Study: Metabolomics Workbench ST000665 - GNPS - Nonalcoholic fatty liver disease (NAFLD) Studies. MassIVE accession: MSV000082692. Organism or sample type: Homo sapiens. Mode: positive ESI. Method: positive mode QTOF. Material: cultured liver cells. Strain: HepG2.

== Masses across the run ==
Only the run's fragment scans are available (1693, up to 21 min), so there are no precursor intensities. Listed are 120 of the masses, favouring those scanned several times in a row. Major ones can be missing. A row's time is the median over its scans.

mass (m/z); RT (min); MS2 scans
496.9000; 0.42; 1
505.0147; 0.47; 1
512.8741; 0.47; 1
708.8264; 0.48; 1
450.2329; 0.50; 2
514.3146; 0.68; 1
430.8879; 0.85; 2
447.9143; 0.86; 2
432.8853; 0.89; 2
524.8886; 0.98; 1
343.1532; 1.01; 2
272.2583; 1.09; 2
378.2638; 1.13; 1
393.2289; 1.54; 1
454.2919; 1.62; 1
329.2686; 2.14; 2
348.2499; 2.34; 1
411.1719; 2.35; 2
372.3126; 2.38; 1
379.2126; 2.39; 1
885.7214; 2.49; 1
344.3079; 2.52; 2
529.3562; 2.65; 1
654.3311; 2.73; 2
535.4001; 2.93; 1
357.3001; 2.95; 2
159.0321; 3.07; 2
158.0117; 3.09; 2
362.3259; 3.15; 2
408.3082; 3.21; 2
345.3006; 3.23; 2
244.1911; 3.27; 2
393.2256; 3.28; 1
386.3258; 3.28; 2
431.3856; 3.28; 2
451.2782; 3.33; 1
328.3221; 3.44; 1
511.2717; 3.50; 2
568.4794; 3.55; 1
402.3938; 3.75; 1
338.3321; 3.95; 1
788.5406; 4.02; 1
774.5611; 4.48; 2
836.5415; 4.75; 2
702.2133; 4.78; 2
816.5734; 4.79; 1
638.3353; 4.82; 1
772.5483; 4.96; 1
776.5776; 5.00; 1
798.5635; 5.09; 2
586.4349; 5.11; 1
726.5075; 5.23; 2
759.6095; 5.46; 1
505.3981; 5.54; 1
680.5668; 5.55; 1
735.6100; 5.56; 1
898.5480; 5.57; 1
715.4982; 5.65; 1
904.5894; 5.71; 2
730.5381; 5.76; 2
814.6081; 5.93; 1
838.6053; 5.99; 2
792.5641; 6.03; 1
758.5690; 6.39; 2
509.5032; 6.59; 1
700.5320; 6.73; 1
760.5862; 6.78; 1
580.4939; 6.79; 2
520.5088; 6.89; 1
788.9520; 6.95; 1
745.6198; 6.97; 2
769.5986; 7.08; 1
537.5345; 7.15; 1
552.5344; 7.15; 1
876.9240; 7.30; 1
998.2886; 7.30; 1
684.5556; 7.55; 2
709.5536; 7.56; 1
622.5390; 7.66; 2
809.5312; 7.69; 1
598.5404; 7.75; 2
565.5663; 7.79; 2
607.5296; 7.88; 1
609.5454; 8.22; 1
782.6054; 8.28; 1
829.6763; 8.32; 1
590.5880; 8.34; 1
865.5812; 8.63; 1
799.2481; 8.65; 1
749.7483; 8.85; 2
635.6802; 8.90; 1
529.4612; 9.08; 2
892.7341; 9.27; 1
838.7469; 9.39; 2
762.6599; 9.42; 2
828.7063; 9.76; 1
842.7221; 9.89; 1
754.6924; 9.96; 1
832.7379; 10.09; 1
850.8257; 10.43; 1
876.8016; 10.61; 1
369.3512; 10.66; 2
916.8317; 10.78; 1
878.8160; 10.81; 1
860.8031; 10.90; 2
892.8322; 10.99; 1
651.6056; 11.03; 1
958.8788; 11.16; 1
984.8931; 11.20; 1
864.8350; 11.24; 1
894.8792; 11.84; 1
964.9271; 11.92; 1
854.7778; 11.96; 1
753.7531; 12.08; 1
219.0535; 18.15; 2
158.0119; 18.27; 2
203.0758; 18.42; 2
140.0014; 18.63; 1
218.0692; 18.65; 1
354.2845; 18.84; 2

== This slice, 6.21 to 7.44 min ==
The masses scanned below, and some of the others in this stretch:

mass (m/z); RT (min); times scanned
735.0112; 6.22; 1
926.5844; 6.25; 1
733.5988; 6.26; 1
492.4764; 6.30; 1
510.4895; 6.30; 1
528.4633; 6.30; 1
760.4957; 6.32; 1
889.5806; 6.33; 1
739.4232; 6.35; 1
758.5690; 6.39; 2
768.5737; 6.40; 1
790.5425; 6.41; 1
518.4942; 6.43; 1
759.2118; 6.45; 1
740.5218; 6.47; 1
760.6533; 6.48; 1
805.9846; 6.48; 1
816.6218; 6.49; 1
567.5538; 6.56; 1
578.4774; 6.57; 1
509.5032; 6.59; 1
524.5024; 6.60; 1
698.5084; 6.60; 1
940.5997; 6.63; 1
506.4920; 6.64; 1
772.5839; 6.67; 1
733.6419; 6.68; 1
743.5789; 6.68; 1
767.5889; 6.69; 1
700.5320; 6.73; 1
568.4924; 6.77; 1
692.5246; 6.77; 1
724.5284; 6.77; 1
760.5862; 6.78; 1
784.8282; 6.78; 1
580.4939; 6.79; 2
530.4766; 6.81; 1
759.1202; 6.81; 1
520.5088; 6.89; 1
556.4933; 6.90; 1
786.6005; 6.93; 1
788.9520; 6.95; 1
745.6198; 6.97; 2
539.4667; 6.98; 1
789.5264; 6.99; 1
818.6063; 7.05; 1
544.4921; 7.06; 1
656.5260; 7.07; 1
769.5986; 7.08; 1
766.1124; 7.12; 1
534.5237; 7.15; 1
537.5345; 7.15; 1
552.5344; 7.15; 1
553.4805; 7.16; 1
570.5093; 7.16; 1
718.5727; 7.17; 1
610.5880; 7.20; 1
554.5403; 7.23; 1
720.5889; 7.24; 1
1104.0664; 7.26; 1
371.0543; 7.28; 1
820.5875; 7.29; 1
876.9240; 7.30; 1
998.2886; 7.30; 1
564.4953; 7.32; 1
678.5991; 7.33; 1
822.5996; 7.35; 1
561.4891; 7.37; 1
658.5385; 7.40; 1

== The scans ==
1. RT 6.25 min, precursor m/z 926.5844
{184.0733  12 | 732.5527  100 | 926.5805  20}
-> Tentative composition C51H86NNaO10P+. Another ion of the same compound would help confirm this.

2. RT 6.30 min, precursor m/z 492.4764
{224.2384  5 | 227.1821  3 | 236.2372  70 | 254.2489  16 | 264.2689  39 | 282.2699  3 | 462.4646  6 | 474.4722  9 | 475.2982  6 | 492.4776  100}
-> Tentative composition C32H62NO2+. This scan alone may not settle the call. (p = 0.88).
Peaks:
224.2384: C15H30N+
236.2372: C16H30N+
254.2489: C16H32NO+
264.2689: C18H34N+
492.4776: C32H62NO2+ precursor

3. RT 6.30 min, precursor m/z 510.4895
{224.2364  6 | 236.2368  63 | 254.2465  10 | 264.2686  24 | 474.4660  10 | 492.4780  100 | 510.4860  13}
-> Tentatively the lipid Cer 32:1;O2 (C32H63NO3, [M+H]+). (p = 0.65).
Peaks:
224.2364: C15H30N+
236.2368: C16H30N+
264.2686: C18H34N+
474.4660: C32H60NO+ (2 H2O lost)
492.4780: C32H62NO2+ (H2O lost)
510.4860: C32H64NO3+ precursor

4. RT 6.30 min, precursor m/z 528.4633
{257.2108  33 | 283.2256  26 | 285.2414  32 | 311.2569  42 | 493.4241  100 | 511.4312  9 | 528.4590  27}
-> DG 28:1, C31H58O5, [M+NH4]+; diacylglycerol by its class-specific fragments.
Peaks:
257.2108: C15H29O3+
283.2256: C17H31O3+
285.2414: C17H33O3+
311.2569: C19H35O3+
493.4241: C31H57O4+ (H2O + NH3 lost)
528.4590: C31H62NO5+ precursor

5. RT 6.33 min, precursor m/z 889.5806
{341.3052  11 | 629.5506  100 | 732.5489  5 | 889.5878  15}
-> C47H86O13P+; most likely C47H85O13P as [M+H]+. No structure assigned. (p = 0.81). Likely class: Glycerophospholipids.
Peaks:
341.3052: C21H41O3+
629.5506: C41H73O4+
889.5878: C47H86O13P+ precursor

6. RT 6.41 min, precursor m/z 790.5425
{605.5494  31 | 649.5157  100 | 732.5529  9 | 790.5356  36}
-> Tentative composition C45H77NO8P+.

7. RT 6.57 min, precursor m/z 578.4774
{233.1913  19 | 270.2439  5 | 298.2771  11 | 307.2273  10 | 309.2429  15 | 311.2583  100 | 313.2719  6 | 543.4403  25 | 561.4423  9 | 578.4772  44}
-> Tentative composition C35H64NO5+.
Peaks:
233.1913: C16H25O+
270.2439: C16H32NO2+
307.2273: C19H31O3+
309.2429: C19H33O3+
311.2583: C19H35O3+
543.4403: C35H59O4+ (H2O + NH3 lost)
578.4772: C35H64NO5+ precursor

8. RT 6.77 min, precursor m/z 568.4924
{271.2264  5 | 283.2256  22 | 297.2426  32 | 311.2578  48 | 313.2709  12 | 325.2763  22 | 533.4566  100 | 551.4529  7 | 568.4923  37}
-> Fragments are those of a diacylglycerol. Mass fits DG 31:2, C34H62O5, as [M+NH4]+.
Peaks:
271.2264: C16H31O3+
283.2256: C17H31O3+
297.2426: C18H33O3+
311.2578: C19H35O3+
325.2763: C20H37O3+
533.4566: C34H61O4+ (H2O + NH3 lost)
568.4923: C34H66NO5+ precursor

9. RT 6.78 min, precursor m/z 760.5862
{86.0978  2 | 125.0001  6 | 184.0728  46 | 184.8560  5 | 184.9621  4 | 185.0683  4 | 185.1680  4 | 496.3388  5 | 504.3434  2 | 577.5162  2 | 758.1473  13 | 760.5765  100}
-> Lipid: PC 34:1 (C42H82NO8P, [M+H]+).
Peaks:
125.0001: C2H6O4P+
184.0728: C5H15NO4P+
496.3388: C24H51NO7P+
504.3434: C26H51NO6P+

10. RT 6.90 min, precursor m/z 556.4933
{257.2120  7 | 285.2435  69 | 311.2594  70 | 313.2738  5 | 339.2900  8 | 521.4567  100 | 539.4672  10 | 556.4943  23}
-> Fragments are those of a diacylglycerol. Mass fits DG 14:0_16:1, C33H62O5, as [M+NH4]+.
Peaks:
257.2120: C15H29O3+
285.2435: C17H33O3+
311.2594: C19H35O3+
313.2738: C19H37O3+
339.2900: C21H39O3+
521.4567: C33H61O4+ (H2O + NH3 lost)
539.4672: C33H63O5+ (NH3 lost)
556.4943: C33H66NO5+ precursor

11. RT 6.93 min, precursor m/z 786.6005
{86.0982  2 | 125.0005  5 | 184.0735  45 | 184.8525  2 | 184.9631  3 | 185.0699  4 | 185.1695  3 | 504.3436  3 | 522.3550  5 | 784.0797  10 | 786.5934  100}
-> Level 3: PC 36:2 | C44H84NO8P | [M+H]+.
Peaks:
125.0005: C2H6O4P+
184.0735: C5H15NO4P+
504.3436: C26H51NO6P+
522.3550: C26H53NO7P+
786.5934: C44H85NO8P+ precursor

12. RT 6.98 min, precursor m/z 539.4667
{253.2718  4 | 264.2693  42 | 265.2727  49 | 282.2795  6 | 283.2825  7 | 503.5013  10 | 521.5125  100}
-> Comes out with scan 10, and together they fit one molecule, C33H62O5, as [M+NH4]+ there and [M+H]+ here. The ion is then C33H63O5+.

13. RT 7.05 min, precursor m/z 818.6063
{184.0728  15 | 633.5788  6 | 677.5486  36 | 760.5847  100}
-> Tentative composition C48H85NO7P+. Much of the strong signal is not assigned to this ion.

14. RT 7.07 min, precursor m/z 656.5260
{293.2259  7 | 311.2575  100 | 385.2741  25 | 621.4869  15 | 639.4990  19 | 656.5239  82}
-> Fragments are those of a diacylglycerol. Mass fits DG 16:1_22:6, C41H66O5, as [M+NH4]+. Double-bond positions are not determined.
Peaks:
293.2259: C22H29+
311.2575: C19H35O3+
385.2741: C25H37O3+
621.4869: C41H65O4+ (H2O + NH3 lost)
639.4990: C41H67O5+ (NH3 lost)
656.5239: C41H70NO5+ precursor

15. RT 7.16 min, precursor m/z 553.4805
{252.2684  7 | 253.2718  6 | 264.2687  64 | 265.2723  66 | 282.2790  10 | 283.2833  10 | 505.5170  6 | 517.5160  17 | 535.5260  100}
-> Tentative composition C34H65O5+. Another ion of the same compound would help confirm this. Much of the strong signal is not assigned to this ion.

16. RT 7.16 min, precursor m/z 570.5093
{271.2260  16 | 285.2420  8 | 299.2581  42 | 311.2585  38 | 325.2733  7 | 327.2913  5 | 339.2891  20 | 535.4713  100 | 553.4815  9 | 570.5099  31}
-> diacylglycerol; DG 31:1; C34H64O5; [M+NH4]+.
Peaks:
271.2260: C16H31O3+
285.2420: C17H33O3+
299.2581: C18H35O3+
311.2585: C19H35O3+
325.2733: C20H37O3+
327.2913: C20H39O3+
339.2891: C21H39O3+
535.4713: C34H63O4+ (H2O + NH3 lost)
553.4815: C34H65O5+ (NH3 lost)
570.5099: C34H68NO5+ precursor

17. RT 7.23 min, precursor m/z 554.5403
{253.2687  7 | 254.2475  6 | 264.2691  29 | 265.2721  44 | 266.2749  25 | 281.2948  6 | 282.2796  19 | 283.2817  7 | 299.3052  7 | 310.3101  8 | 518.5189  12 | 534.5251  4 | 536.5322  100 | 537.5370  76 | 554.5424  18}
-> Tentative composition C35H70NO3+. What was isolated is the M+2 isotope of that ion.

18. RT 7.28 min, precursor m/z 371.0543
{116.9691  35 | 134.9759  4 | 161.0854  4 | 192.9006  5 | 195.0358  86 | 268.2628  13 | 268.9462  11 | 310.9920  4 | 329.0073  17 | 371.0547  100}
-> Likely metal adduct ion. (p = 0.78)

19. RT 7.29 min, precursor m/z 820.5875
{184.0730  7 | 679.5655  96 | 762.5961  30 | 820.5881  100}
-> Tentative composition C47H83NO8P+.

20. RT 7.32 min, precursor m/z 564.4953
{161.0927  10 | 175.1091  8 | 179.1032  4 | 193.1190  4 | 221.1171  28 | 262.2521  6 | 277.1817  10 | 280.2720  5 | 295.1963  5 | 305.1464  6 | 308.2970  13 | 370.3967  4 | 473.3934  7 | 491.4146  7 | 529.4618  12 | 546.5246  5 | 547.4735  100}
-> Precursor loses H2O + NH3 to 529.4618. Candidate ion formulas, none certain: C35H66NO4+, score 0.22. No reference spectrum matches.

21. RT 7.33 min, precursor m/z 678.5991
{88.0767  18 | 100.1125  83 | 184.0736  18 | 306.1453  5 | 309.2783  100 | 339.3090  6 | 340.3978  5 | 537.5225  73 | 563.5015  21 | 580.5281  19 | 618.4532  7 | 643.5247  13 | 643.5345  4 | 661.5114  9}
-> [M+H]+ of C42H79NO5; a weak lead is CCCCCCCCC=CCCCCCCCC(=O)OCCN(CCO)CCOC(=O)CCCCCCCC=CCCCCCCCC or something close to it. (p = 0.57).
Peaks:
88.0767: C4H10NO+
100.1125: C6H14N+
309.2783: C20H37O2+
537.5225: C35H69O3+
563.5015: C36H67O4+
580.5281: C36H70NO4+ (C6H10O lost)

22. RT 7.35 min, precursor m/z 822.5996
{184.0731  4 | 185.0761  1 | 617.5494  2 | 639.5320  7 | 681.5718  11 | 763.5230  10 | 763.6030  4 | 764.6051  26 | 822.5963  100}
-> Tentative composition C47H85NO8P+. This spectrum alone may not be enough to confirm it.

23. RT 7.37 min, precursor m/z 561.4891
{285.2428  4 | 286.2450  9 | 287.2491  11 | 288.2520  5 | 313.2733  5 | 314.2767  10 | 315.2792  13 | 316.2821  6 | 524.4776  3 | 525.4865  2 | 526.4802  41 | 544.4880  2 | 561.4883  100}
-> Tentative composition C36H65O4+.

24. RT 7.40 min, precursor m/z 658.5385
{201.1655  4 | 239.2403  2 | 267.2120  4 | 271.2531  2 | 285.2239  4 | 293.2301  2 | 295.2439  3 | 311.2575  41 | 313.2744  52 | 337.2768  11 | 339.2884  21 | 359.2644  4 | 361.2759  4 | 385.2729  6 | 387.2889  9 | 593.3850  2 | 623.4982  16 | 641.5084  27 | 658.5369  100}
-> The ion is C41H72NO5+. (p = 1.00).
Peaks:
201.1655: C15H21+
267.2120: C20H27+
295.2439: C22H31+
311.2575: C19H35O3+
313.2744: C19H37O3+
337.2768: C24H35N+•
339.2884: C21H39O3+
361.2759: C23H37O3+
385.2729: C25H37O3+
387.2889: C25H39O3+
658.5369: C41H72NO5+ precursor

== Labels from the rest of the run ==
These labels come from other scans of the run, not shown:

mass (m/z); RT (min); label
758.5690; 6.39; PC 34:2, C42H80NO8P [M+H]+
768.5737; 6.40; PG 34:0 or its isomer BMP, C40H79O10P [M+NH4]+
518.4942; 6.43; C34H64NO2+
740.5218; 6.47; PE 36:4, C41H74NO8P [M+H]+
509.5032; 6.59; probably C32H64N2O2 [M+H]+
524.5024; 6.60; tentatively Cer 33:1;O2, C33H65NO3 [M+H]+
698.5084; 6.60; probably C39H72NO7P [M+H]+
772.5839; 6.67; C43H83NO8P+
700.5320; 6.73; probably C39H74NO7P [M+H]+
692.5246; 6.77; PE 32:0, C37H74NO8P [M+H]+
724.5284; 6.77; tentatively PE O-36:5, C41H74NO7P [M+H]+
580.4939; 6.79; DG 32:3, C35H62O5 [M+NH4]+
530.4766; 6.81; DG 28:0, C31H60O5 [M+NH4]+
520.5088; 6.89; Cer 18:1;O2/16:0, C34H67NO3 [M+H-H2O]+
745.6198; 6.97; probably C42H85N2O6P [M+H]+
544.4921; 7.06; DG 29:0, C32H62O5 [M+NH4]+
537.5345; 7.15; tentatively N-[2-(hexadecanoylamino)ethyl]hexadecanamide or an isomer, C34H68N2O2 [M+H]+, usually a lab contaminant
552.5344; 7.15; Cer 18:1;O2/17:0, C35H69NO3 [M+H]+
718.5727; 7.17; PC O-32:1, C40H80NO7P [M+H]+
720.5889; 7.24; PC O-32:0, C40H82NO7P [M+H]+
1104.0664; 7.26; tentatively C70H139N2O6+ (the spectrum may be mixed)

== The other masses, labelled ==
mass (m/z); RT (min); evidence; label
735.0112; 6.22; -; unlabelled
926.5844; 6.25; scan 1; tentatively C51H86NNaO10P+
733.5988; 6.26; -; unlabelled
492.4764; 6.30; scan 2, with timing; probably [M+H-H2O]+ of the molecule that gives 510.4895 (tentatively Cer 32:1;O2)
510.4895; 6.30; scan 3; tentatively Cer 32:1;O2, C32H63NO3 [M+H]+
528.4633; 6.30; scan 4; DG 28:1, C31H58O5 [M+NH4]+
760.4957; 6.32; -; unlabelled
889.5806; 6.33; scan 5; probably C47H85O13P [M+H]+
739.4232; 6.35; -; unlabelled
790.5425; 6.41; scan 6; tentatively C45H77NO8P+
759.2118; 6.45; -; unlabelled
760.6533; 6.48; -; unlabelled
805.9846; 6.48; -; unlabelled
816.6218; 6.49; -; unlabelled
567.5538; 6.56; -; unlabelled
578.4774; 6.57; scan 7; tentatively C35H64NO5+
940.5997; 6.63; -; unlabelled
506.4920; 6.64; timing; probably [M+H-H2O]+ of the molecule that gives 524.5024 (tentatively Cer 33:1;O2)
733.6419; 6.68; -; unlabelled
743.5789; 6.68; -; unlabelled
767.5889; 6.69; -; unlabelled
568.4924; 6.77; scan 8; DG 31:2, C34H62O5 [M+NH4]+
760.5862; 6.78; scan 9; PC 34:1, C42H82NO8P [M+H]+
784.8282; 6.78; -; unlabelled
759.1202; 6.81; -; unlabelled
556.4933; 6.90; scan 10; DG 14:0_16:1, C33H62O5 [M+NH4]+
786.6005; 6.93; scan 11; PC 36:2, C44H84NO8P [M+H]+
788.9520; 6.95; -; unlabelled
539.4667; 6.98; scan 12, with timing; probably [M+H]+ of the molecule that gives 556.4933 (DG 14:0_16:1)
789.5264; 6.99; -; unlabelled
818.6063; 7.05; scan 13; tentatively C48H85NO7P+ (the spectrum may be mixed)
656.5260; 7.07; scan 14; DG 16:1_22:6, C41H66O5 [M+NH4]+
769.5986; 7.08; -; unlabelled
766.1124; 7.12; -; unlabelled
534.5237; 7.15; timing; probably [M+H-H2O]+ of the molecule that gives 552.5344 (Cer 18:1;O2/17:0)
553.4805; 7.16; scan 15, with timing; probably [M+H]+ of the molecule that gives 570.5093 (DG 31:1)
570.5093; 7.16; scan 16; DG 31:1, C34H64O5 [M+NH4]+
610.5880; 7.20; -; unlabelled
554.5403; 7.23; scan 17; perhaps an isotope peak of C35H70NO3+
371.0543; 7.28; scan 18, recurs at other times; probably a metal adduct ion (perhaps background, or a peak's tail)
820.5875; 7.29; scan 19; tentatively C47H83NO8P+
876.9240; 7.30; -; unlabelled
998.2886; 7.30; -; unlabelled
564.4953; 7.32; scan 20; unlabelled
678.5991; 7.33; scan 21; tentatively CCCCCCCCC=CCCCCCCCC(=O)OCCN(CCO)CCOC(=O)CCCCCCCC=CCCCCCCCC or an isomer, C42H79NO5 [M+H]+
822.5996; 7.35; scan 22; tentatively C47H85NO8P+
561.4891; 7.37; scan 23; tentatively C36H65O4+
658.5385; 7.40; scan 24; C41H72NO5+

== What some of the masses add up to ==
- At 6.30 min, 2 masses probably come from one molecule, tentatively Cer 32:1;O2 (C32H63NO3): 510.4895 [M+H]+ and 492.4764 [M+H-H2O]+.
- At 6.60 min, 2 masses probably come from one molecule, tentatively Cer 33:1;O2 (C33H65NO3): 524.5024 [M+H]+ and 506.4920 [M+H-H2O]+.
- At 6.90 min, 2 masses probably come from one molecule, DG 14:0_16:1 (C33H62O5): 556.4933 [M+NH4]+ and 539.4667 [M+H]+.
- At 7.15 min, 2 masses probably come from one molecule, Cer 18:1;O2/17:0 (C35H69NO3): 552.5344 [M+H]+ and 534.5237 [M+H-H2O]+.
- At 7.16 min, 2 masses probably come from one molecule, DG 31:1 (C34H64O5): 570.5093 [M+NH4]+ and 553.4805 [M+H]+.